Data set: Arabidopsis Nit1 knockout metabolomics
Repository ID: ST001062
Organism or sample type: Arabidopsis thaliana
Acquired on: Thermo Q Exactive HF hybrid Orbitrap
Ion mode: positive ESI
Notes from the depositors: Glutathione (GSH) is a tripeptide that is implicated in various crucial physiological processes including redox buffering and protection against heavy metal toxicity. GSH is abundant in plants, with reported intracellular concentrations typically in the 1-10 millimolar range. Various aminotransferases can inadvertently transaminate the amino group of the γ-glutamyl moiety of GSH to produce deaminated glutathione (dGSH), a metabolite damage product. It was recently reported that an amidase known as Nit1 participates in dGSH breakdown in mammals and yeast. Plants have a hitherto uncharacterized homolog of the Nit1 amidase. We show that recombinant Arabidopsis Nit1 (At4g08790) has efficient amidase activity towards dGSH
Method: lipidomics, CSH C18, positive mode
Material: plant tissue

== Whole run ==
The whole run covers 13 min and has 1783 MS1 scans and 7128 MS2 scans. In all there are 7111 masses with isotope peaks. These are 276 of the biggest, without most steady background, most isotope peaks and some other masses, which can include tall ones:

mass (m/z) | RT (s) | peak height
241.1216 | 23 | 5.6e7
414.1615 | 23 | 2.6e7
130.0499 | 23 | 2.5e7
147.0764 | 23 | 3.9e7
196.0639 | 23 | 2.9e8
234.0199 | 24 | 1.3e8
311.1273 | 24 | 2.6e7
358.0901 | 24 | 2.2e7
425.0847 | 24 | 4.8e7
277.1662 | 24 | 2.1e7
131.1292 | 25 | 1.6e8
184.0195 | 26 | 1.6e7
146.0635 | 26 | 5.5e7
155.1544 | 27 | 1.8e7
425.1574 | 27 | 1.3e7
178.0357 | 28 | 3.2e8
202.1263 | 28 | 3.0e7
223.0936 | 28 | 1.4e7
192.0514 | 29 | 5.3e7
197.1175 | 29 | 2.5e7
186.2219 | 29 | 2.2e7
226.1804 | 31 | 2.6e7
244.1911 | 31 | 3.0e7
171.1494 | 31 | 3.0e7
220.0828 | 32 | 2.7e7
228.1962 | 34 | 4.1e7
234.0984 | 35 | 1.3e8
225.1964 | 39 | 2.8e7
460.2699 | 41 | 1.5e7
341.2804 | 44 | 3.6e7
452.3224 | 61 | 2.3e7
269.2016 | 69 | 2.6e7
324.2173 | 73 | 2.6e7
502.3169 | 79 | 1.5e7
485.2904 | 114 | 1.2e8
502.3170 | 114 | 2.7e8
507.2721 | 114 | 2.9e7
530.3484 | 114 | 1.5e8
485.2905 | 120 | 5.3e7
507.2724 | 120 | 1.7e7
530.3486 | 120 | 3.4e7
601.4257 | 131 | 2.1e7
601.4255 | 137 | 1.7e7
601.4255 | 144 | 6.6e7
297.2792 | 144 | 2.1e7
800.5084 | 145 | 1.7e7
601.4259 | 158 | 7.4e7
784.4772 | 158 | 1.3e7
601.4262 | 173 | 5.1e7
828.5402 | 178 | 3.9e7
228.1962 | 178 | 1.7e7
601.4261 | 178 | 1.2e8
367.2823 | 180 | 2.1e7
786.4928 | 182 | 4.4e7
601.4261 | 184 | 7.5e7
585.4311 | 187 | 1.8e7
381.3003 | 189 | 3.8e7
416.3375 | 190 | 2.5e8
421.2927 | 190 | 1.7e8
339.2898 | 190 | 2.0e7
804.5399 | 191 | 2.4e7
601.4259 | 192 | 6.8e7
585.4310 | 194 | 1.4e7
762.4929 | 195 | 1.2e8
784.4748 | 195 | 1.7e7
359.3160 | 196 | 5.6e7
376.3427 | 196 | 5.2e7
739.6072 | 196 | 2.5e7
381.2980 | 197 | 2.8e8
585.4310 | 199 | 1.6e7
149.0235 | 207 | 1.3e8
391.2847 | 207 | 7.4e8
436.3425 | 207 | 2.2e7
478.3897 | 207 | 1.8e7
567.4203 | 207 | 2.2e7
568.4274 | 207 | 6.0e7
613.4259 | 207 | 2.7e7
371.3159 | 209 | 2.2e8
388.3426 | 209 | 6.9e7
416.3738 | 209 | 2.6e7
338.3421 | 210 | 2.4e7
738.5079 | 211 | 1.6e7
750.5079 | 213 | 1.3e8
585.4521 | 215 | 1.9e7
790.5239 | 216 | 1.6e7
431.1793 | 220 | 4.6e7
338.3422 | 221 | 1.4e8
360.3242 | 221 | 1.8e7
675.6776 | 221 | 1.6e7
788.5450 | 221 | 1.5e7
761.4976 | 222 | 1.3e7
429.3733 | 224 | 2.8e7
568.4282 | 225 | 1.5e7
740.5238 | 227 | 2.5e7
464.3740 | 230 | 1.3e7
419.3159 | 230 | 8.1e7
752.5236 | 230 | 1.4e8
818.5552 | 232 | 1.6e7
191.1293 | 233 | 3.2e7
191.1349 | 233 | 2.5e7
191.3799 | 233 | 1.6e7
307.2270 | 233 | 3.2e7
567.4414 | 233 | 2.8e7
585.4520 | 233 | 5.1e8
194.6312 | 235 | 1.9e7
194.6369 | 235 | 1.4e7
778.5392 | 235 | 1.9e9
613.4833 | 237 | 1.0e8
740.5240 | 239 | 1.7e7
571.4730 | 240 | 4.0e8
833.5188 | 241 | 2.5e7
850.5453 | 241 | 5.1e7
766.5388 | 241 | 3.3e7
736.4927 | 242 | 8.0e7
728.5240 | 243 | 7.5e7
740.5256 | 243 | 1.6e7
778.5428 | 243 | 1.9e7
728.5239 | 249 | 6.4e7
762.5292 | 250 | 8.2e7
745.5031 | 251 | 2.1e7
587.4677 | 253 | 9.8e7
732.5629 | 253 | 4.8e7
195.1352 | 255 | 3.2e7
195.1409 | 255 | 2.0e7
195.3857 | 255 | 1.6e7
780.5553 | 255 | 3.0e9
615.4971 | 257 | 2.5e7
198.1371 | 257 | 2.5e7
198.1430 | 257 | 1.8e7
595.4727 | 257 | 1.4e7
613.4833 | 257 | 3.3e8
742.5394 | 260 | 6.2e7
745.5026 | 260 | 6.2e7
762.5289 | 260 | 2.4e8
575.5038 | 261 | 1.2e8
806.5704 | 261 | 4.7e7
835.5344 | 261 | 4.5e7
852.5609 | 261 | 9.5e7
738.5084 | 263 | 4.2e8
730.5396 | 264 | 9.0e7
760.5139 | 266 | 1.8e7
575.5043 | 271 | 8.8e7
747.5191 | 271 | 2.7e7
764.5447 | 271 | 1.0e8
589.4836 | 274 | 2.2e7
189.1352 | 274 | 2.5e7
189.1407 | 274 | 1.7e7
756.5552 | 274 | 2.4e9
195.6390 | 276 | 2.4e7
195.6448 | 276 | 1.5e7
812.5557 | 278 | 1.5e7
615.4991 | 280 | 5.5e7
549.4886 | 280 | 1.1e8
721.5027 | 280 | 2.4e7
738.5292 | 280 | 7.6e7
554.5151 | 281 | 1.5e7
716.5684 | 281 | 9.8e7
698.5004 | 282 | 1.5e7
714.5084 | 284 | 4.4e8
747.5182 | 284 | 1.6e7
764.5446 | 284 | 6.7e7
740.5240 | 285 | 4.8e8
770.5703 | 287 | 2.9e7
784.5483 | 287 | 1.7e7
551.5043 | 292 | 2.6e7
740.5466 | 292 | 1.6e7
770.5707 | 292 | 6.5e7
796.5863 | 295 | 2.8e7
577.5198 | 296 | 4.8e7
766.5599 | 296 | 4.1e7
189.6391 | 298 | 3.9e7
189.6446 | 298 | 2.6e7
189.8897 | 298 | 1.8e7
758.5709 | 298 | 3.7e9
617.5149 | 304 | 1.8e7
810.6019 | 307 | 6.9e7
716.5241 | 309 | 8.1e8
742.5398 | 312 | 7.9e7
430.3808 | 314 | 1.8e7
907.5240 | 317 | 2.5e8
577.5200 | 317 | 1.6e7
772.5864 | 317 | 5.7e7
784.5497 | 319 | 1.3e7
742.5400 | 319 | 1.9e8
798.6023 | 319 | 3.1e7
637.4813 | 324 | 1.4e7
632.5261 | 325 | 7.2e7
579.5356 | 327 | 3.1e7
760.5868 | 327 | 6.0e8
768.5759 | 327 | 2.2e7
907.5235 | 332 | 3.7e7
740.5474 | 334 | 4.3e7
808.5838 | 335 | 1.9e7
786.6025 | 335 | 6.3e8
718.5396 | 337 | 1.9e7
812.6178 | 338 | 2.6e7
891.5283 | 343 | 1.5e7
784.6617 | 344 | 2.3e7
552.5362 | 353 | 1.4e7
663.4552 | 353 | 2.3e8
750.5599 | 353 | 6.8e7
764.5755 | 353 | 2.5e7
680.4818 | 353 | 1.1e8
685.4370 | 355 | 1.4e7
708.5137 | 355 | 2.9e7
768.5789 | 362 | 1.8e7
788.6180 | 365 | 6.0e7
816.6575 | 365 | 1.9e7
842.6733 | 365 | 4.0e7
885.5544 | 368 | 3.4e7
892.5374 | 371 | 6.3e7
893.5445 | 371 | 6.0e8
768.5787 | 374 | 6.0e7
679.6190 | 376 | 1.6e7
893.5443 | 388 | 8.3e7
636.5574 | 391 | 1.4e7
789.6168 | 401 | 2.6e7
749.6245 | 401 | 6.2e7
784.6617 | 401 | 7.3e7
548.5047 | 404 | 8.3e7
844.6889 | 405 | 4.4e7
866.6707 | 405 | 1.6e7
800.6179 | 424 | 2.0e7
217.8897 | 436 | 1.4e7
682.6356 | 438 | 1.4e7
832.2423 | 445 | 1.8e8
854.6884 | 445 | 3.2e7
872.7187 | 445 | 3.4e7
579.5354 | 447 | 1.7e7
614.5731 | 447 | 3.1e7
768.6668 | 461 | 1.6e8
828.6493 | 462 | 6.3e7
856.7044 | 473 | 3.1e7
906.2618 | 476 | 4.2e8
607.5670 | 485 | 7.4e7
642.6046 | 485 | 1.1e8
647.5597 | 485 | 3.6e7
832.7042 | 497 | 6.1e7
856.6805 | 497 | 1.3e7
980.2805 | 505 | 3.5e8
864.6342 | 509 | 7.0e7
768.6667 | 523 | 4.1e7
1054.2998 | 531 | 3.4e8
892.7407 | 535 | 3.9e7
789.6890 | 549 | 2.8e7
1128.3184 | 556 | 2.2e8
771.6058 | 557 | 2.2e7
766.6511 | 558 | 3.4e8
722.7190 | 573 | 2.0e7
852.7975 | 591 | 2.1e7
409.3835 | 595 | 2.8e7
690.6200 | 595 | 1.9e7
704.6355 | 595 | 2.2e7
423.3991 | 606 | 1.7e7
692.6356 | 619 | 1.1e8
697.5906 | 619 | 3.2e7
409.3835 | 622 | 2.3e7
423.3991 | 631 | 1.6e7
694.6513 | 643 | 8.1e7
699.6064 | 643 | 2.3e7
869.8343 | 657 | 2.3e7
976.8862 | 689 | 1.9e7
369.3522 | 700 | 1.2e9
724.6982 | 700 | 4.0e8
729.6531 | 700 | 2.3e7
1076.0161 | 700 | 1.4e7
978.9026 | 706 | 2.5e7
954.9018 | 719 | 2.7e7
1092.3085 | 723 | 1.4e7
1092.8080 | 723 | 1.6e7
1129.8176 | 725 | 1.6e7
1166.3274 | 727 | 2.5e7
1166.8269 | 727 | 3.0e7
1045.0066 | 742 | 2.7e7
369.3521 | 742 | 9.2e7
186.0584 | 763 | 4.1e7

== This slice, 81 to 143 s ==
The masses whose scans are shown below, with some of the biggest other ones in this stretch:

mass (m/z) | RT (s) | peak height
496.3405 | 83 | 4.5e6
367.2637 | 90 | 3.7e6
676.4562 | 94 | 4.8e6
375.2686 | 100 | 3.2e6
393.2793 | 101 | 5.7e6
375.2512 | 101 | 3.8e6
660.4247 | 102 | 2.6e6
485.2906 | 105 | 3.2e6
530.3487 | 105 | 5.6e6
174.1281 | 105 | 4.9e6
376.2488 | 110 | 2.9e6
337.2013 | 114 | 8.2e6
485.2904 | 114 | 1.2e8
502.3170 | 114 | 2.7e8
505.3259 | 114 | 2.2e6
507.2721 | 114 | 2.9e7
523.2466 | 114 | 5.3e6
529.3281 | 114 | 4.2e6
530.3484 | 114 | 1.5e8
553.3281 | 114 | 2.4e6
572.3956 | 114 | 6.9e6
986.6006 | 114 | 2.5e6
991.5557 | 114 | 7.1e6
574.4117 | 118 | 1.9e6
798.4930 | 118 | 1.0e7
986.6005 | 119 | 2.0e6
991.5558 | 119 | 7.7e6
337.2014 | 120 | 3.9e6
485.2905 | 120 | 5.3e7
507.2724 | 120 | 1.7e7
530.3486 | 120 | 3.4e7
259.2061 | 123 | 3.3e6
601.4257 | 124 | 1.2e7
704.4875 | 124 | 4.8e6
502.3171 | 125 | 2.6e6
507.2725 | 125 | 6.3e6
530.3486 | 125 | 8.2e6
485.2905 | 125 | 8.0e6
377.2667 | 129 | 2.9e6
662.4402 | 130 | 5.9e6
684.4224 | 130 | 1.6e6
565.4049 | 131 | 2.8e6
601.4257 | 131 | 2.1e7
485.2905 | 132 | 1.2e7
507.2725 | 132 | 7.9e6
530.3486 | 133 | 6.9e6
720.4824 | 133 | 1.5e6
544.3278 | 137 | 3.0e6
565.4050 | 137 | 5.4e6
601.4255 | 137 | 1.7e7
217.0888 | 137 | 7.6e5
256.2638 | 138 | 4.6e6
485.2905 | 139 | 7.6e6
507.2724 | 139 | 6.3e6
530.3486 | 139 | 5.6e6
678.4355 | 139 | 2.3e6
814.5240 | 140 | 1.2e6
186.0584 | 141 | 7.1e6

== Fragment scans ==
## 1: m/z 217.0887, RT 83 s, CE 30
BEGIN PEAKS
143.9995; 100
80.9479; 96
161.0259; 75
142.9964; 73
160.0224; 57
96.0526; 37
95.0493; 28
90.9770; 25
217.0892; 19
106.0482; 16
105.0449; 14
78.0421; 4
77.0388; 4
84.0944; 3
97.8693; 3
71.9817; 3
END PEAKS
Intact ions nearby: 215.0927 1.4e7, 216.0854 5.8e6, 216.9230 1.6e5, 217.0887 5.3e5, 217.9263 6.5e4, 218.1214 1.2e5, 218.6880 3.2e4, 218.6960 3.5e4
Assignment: Neutral losses: C4H8 to 161.0259. Fragments with one fitting formula: 95.0493 C6H7O+.

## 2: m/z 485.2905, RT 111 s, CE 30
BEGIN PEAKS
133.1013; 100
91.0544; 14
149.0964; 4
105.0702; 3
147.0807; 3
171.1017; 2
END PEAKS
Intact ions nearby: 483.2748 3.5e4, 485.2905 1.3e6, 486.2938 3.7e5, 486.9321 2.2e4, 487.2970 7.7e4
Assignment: [M+H]+ of C29H40O6; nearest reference CCCc1ccc(C2OC(C(O)CO)C3OC(c4ccc(CCC)cc4)OC(CCC)C3O2)cc1, or a close isomer. (Benzenoids / Benzene and substituted derivatives).
Assigned peaks:
- 149.0964 = C10H13O+
- 147.0807 = C10H11O+
- 133.1013 = C10H13+
- 105.0702 = C8H9+
- 91.0544 = C7H7+

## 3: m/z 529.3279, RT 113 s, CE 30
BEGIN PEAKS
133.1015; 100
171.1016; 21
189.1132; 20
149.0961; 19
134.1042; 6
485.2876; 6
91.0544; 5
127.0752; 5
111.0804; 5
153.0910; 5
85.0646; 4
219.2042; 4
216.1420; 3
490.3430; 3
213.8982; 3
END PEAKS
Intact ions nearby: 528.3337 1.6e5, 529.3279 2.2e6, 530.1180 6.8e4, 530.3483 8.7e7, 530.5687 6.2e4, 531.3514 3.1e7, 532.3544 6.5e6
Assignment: Fragments with one fitting formula: 171.1016 C9H15O3+, 149.0961 C10H13O+, 133.1015 C10H13+, 91.0544 C7H7+.

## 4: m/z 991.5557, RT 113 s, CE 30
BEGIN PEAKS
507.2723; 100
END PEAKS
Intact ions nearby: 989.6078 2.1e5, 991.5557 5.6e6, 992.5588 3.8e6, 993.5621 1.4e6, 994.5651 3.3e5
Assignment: Elutes with scan 2, and the two masses fit one molecule, C29H40O6, as [M+H]+ there and [2M+Na]+ here. [2M+Na]+ of C29H40O6; a weak lead is CCCc1ccc(C2OC(C(O)CO)C3OC(c4ccc(CCC)cc4)OC(CCC)C3O2)cc1 or something close to it. This ion alone may not settle the call. (p = 0.68).
Assigned peaks:
- 507.2723 = C29H40NaO6+

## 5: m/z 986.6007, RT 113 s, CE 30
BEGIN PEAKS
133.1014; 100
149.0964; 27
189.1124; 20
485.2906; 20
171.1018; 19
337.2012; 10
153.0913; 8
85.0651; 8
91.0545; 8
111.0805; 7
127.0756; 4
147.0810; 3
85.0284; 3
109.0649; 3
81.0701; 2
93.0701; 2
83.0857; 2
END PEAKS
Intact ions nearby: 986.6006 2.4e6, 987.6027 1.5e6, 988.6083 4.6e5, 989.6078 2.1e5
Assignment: Comes out with scan 2, and together they fit one molecule, C29H40O6, as [M+H]+ there and [2M+NH4]+ here. [2M+NH4]+ of C29H40O6, probably CCCc1ccc(C2OC(C(O)CO)C3OC(c4ccc(CCC)cc4)OC(CCC)C3O2)cc1. This ion alone may not settle the call. (p = 0.72).
Assigned peaks:
- 485.2906 = C29H41O6+
- 337.2012 = C19H29O5+
- 189.1124 = C9H17O4+
- 171.1018 = C9H15O3+
- 153.0913 = C9H13O2+
- 149.0964 = C10H13O+
- 133.1014 = C10H13+
- 127.0756 = C7H11O2+
- 111.0805 = C7H11O+
- 91.0545 = C7H7+ benzyl/tropylium
- 85.0651 = C5H9O+

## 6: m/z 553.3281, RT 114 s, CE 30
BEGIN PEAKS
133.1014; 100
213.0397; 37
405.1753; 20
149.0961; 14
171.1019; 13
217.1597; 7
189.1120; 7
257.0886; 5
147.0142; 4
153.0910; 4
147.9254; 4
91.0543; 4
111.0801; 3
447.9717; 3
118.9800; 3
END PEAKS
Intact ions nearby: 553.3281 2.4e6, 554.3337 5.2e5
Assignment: Fragments with one fitting formula: 171.1019 C9H15O3+, 149.0961 C10H13O+, 133.1014 C10H13+.

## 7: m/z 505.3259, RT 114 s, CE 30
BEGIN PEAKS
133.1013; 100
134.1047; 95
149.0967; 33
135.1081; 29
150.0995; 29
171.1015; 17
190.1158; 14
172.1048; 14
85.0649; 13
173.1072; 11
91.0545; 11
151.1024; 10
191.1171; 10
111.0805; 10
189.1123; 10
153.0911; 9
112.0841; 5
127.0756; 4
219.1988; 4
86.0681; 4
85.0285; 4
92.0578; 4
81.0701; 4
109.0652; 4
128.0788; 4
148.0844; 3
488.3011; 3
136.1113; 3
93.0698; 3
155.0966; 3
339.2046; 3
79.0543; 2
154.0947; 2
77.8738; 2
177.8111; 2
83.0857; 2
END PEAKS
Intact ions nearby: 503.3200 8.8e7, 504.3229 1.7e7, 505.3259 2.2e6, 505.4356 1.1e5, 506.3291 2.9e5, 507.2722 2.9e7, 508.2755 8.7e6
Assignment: Fragments with one fitting formula: 173.1072 C11H13N2+, 171.1015 C9H15O3+, 153.0911 C9H13O2+, 149.0967 C10H13O+, 133.1013 C10H13+, 111.0805 C7H11O+, 91.0545 C7H7+, 85.0649 C5H9O+.

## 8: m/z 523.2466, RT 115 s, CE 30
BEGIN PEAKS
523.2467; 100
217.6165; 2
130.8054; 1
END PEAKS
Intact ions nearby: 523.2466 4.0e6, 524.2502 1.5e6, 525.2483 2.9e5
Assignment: Comes out with scan 2, and the two masses fit one molecule, C29H40O6, as [M+H]+ there and [M+K]+ here. The ion is then C29H40KO6+.

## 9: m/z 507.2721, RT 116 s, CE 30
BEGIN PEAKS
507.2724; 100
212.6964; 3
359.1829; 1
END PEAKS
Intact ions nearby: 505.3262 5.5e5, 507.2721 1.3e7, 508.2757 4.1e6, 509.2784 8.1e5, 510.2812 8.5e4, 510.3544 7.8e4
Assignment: Comes out with scan 2, and the two masses fit one molecule, C29H40O6, as [M+H]+ there and [M+Na]+ here. So this ion is probably C29H40NaO6+.

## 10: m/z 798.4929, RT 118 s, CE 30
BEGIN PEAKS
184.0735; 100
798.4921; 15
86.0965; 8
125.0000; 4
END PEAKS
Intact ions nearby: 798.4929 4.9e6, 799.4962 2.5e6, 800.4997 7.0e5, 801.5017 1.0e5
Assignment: Best ion formula, uncertain: C42H73NO11P+. (p = 0.70). Likely class: Glycerophospholipids.
Assigned peaks:
- 798.4921 = C42H73NO11P+ precursor
- 184.0735 = C5H15NO4P+
- 125.0000 = C2H6O4P+
- 86.0965 = C5H12N+

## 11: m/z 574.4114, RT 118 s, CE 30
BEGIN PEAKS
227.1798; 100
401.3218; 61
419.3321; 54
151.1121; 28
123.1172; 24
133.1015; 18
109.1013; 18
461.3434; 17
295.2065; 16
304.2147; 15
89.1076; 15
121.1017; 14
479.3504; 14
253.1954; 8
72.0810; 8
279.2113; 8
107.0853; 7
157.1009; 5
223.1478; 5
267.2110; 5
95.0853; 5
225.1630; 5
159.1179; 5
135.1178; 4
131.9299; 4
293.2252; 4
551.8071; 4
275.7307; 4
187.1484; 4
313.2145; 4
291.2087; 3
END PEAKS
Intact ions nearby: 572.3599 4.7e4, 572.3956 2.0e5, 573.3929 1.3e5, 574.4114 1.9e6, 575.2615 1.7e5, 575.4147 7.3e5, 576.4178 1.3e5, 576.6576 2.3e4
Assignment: Likely formula C34H52O6 ([M+NH4]+, ion C34H56NO6+). (p = 0.89).
Assigned peaks:
- 461.3434 = C32H45O2+
- 295.2065 = C21H27O+
- 279.2113 = C21H27+
- 267.2110 = C20H27+
- 253.1954 = C19H25+
- 227.1798 = C17H23+
- 223.1478 = C17H19+
- 159.1179 = C12H15+
- 157.1009 = C12H13+
- 151.1121 = C10H15O+
- 135.1178 = C10H15+
- 133.1015 = C10H13+
- 123.1172 = C9H15+
- 121.1017 = C9H13+
- 109.1013 = C8H13+
- 107.0853 = C8H11+
- 95.0853 = C7H11+

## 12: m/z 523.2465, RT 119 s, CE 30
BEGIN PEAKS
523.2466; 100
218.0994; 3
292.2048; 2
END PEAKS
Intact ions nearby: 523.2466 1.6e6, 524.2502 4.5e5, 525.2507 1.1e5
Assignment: Appears at about the same time as scan 2, and together they fit one molecule, C29H40O6, as [M+H]+ there and [M+K]+ here. So this ion is probably C29H40KO6+.

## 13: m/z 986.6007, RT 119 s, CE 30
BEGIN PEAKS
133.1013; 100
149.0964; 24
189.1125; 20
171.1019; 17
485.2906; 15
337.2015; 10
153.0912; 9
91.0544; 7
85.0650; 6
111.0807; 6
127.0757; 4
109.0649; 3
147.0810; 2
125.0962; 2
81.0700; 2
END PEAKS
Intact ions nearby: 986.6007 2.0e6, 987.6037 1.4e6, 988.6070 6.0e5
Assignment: [2M+NH4]+ of C29H40O6, probably CCCc1ccc(C2OC(C(O)CO)C3OC(c4ccc(CCC)cc4)OC(CCC)C3O2)cc1. This ion alone may not settle the call. (p = 0.72).
Assigned peaks:
- 485.2906 = C29H41O6+
- 337.2015 = C19H29O5+
- 189.1125 = C9H17O4+
- 171.1019 = C9H15O3+
- 153.0912 = C9H13O2+
- 149.0964 = C10H13O+
- 133.1013 = C10H13+
- 127.0757 = C7H11O2+
- 111.0807 = C7H11O+
- 91.0544 = C7H7+ benzyl/tropylium
- 85.0650 = C5H9O+

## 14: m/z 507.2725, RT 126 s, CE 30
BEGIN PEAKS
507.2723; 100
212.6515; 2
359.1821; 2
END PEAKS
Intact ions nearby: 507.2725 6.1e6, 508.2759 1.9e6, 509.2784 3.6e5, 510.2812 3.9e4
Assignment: Ion formula C29H40NaO6+; adduct and structure open. A better scan would help confirm this.

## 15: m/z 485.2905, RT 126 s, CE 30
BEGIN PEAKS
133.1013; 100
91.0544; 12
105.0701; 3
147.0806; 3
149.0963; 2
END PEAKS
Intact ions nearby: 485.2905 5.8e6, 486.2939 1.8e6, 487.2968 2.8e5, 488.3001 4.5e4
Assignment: Elutes with scan 14, and the two masses fit one molecule, C29H40O6, as [M+Na]+ there and [M+H]+ here. C29H40O6, [M+H]+: CCCc1ccc(C2OC(C(O)CO)C3OC(c4ccc(CCC)cc4)OC(CCC)C3O2)cc1 or an isomer (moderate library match). Belongs to Benzenoids > Benzene and substituted derivatives.
Assigned peaks:
- 149.0963 = C10H13O+
- 147.0806 = C10H11O+
- 133.1013 = C10H13+
- 105.0701 = C8H9+
- 91.0544 = C7H7+

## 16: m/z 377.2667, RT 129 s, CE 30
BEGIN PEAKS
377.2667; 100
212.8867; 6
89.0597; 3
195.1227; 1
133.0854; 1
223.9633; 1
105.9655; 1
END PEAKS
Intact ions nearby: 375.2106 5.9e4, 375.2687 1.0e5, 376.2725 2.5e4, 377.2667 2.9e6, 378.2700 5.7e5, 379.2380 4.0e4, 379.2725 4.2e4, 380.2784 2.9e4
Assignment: Ion formula C21H38NaO4+; adduct and structure open. This ion alone may not settle the call.

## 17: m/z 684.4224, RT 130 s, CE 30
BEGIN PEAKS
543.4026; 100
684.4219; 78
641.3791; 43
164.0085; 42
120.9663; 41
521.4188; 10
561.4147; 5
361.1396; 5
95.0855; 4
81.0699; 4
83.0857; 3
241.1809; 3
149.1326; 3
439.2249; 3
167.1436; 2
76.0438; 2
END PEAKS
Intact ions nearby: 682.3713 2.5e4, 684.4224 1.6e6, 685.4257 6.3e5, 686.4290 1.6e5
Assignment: Best ion formula, uncertain: C34H64NNaO9P+.
Assigned peaks:
- 684.4219 = C34H64NNaO9P+ precursor
- 641.3791 = C32H59NaO9P+ (C2H5N lost)
- 561.4147 = C32H58NaO6+ (C2H6NO3P lost)
- 543.4026 = C32H56NaO5+ (C2H8NO4P lost)
- 521.4188 = C30H58NaO5+ (C4H6NO4P lost)
- 361.1396 = C14H27NaO7P+
- 164.0085 = C2H8NNaO4P+

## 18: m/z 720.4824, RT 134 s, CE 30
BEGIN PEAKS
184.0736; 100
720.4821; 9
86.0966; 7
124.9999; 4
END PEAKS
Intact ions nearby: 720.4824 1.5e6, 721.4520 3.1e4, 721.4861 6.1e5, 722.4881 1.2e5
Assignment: Best ion formula, uncertain: C37H71NO10P+. (p = 0.75). Likely class: Glycerophospholipids.
Assigned peaks:
- 720.4821 = C37H71NO10P+ precursor
- 184.0736 = C5H15NO4P+
- 86.0966 = C5H12N+

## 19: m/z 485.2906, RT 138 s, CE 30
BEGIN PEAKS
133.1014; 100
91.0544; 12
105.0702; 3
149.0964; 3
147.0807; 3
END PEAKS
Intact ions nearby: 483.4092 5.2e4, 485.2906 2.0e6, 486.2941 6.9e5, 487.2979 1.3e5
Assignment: [M+H]+ of C29H40O6; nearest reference CCCc1ccc(C2OC(C(O)CO)C3OC(c4ccc(CCC)cc4)OC(CCC)C3O2)cc1, or a close isomer. (Benzenoids > Benzene and substituted derivatives).
Assigned peaks:
- 149.0964 = C10H13O+
- 147.0807 = C10H11O+
- 133.1014 = C10H13+
- 105.0702 = C8H9+
- 91.0544 = C7H7+

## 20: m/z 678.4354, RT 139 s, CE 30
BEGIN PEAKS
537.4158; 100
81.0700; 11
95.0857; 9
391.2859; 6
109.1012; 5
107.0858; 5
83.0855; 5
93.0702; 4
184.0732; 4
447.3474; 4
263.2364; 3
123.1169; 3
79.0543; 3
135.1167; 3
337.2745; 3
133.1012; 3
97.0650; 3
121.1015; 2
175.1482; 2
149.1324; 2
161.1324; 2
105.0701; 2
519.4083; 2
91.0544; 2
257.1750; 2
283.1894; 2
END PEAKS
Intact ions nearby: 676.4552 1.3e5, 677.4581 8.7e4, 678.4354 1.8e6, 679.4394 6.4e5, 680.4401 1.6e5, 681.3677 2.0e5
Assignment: Best ion formula, uncertain: C34H65NO10P+. (p = 0.80).
Assigned peaks:
- 537.4158 = C32H57O6+ (C2H8NO4P lost)
- 391.2859 = C24H39O4+
- 184.0732 = C5H15NO4P+
- 109.1012 = C8H13+
- 107.0858 = C8H11+
- 95.0857 = C7H11+
- 93.0702 = C7H9+
- 83.0855 = C6H11+
- 81.0700 = C6H9+

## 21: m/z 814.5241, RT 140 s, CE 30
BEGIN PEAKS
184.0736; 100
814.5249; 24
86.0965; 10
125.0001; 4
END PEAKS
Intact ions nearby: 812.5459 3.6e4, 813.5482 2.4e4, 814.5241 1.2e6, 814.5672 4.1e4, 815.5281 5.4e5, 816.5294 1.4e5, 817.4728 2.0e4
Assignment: Best ion formula, uncertain: C43H77NO11P+. (p = 0.68). Likely class: Glycerophospholipids.
Assigned peaks:
- 814.5249 = C43H77NO11P+ precursor
- 184.0736 = C5H15NO4P+
- 125.0001 = C2H6O4P+
- 86.0965 = C5H12N+

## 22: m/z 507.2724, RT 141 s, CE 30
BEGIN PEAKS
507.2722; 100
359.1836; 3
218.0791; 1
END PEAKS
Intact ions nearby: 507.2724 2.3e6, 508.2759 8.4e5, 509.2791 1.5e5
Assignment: Elutes with scan 19, and the two masses fit one molecule, C29H40O6, as [M+H]+ there and [M+Na]+ here. That would make the ion C29H40NaO6+.
Assigned peaks:
- 507.2722 = C29H40NaO6+ precursor
- 359.1836 = C19H28NaO5+ (C10H12O lost)

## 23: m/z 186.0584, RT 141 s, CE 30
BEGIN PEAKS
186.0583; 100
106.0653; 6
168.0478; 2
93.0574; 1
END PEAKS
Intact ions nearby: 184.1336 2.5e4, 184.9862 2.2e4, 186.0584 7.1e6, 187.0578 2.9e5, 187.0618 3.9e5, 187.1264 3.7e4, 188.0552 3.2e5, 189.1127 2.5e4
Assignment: Best ion formula, uncertain: C8H12NO2S+. The call may need more than this one scan. (p = 0.73).
Assigned peaks:
- 186.0583 = C8H12NO2S+ precursor
- 168.0478 = C8H10NOS+ (H2O lost)
- 106.0653 = C7H8N+ (CH4O2S lost)
- 93.0574 = C6H7N+•

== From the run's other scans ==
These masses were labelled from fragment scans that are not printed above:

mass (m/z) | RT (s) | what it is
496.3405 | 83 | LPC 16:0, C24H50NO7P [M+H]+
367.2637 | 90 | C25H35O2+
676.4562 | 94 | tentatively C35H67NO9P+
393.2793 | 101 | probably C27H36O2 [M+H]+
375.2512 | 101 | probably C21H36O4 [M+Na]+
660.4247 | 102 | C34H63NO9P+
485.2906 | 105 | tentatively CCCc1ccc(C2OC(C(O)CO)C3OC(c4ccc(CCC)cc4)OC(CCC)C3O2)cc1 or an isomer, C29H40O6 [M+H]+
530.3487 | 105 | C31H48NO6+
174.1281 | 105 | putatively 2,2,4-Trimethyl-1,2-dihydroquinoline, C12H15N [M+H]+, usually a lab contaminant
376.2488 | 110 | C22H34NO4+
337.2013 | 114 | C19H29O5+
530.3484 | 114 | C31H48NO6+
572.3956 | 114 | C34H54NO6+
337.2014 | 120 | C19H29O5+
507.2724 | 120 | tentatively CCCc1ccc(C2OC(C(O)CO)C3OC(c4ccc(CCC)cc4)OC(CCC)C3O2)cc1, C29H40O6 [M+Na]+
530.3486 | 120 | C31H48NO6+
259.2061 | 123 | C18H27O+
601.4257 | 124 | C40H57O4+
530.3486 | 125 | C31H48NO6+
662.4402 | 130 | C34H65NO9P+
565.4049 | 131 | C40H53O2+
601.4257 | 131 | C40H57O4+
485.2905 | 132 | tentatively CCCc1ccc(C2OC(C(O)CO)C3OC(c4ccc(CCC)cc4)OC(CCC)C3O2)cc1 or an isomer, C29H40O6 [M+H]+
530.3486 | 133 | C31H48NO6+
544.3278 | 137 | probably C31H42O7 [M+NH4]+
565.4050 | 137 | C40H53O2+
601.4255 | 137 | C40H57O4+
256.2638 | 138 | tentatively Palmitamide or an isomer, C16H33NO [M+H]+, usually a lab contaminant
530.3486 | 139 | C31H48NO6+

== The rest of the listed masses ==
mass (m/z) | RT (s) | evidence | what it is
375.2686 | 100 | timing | probably [M+H-H2O]+ of the molecule that gives 393.2793 (C27H36O2)
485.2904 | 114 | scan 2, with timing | probably [M+H]+ of the molecule that gives 986.6006 (C29H40O6)
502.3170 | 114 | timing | probably [M+NH4]+ of the molecule that gives 986.6006 (C29H40O6)
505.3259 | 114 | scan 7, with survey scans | probably an isotope peak of 502.3170
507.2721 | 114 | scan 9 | probably C29H40NaO6+, which with 523.2466 fits [M+Na]+ of C29H40O6
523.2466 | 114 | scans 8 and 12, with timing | probably [M+K]+ of the molecule that gives 507.2721 (C29H40O6)
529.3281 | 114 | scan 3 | unassigned
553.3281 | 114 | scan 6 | unassigned
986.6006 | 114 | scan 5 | likely CCCc1ccc(C2OC(C(O)CO)C3OC(c4ccc(CCC)cc4)OC(CCC)C3O2)cc1, C29H40O6 [2M+NH4]+
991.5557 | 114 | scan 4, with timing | probably [2M+Na]+ of the molecule that gives 986.6006 (C29H40O6)
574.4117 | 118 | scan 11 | probably C34H52O6 [M+NH4]+
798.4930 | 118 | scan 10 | tentatively C42H73NO11P+
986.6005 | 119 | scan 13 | likely CCCc1ccc(C2OC(C(O)CO)C3OC(c4ccc(CCC)cc4)OC(CCC)C3O2)cc1, C29H40O6 [2M+NH4]+
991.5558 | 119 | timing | probably [2M+Na]+ of the molecule that gives 986.6005 (C29H40O6)
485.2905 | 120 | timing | probably [M+H]+ of the molecule that gives 986.6005 (C29H40O6)
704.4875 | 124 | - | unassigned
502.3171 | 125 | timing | probably [M+NH4]+ of the molecule that gives 485.2905 (C29H40O6)
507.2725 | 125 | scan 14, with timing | probably [M+Na]+ of the molecule that gives 485.2905 (C29H40O6)
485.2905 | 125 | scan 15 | tentatively CCCc1ccc(C2OC(C(O)CO)C3OC(c4ccc(CCC)cc4)OC(CCC)C3O2)cc1 or an isomer, C29H40O6 [M+H]+
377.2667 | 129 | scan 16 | probably C21H38NaO4+
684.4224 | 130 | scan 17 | tentatively C34H64NNaO9P+
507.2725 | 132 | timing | probably [M+Na]+ of the molecule that gives 485.2905 (C29H40O6)
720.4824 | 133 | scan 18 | tentatively C37H71NO10P+
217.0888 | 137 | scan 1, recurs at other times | unassigned (perhaps background, or a peak's tail)
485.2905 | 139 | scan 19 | tentatively CCCc1ccc(C2OC(C(O)CO)C3OC(c4ccc(CCC)cc4)OC(CCC)C3O2)cc1 or an isomer, C29H40O6 [M+H]+
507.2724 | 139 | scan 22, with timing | probably [M+Na]+ of the molecule that gives 485.2905 (C29H40O6)
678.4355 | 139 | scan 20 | tentatively C34H65NO10P+
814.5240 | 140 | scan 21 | tentatively C43H77NO11P+
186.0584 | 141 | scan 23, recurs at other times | tentatively C8H12NO2S+ (perhaps background, or a peak's tail)

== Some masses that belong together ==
- At 101 s, 2 masses probably come from one molecule, C27H36O2: 393.2793 [M+H]+ and 375.2686 [M+H-H2O]+.
- At 114 s, 4 masses probably come from one molecule, likely CCCc1ccc(C2OC(C(O)CO)C3OC(c4ccc(CCC)cc4)OC(CCC)C3O2)cc1 (C29H40O6): 986.6006 [2M+NH4]+, 485.2904 [M+H]+, 502.3170 [M+NH4]+ and 991.5557 [2M+Na]+.
- At 114 s, 2 masses probably come from one molecule, C29H40O6: 507.2721 [M+Na]+ and 523.2466 [M+K]+.
- At 119 s, 3 masses probably come from one molecule, likely CCCc1ccc(C2OC(C(O)CO)C3OC(c4ccc(CCC)cc4)OC(CCC)C3O2)cc1 (C29H40O6): 986.6005 [2M+NH4]+, 485.2905 [M+H]+ and 991.5558 [2M+Na]+.
- At 125 s, 3 masses probably come from one molecule, tentatively CCCc1ccc(C2OC(C(O)CO)C3OC(c4ccc(CCC)cc4)OC(CCC)C3O2)cc1 or an isomer (C29H40O6): 485.2905 [M+H]+, 507.2725 [M+Na]+ and 502.3171 [M+NH4]+.
- At 132 s, 2 masses probably come from one molecule, tentatively CCCc1ccc(C2OC(C(O)CO)C3OC(c4ccc(CCC)cc4)OC(CCC)C3O2)cc1 or an isomer (C29H40O6): 485.2905 [M+H]+ and 507.2725 [M+Na]+.
- At 139 s, 2 masses probably come from one molecule, tentatively CCCc1ccc(C2OC(C(O)CO)C3OC(c4ccc(CCC)cc4)OC(CCC)C3O2)cc1 or an isomer (C29H40O6): 485.2905 [M+H]+ and 507.2724 [M+Na]+.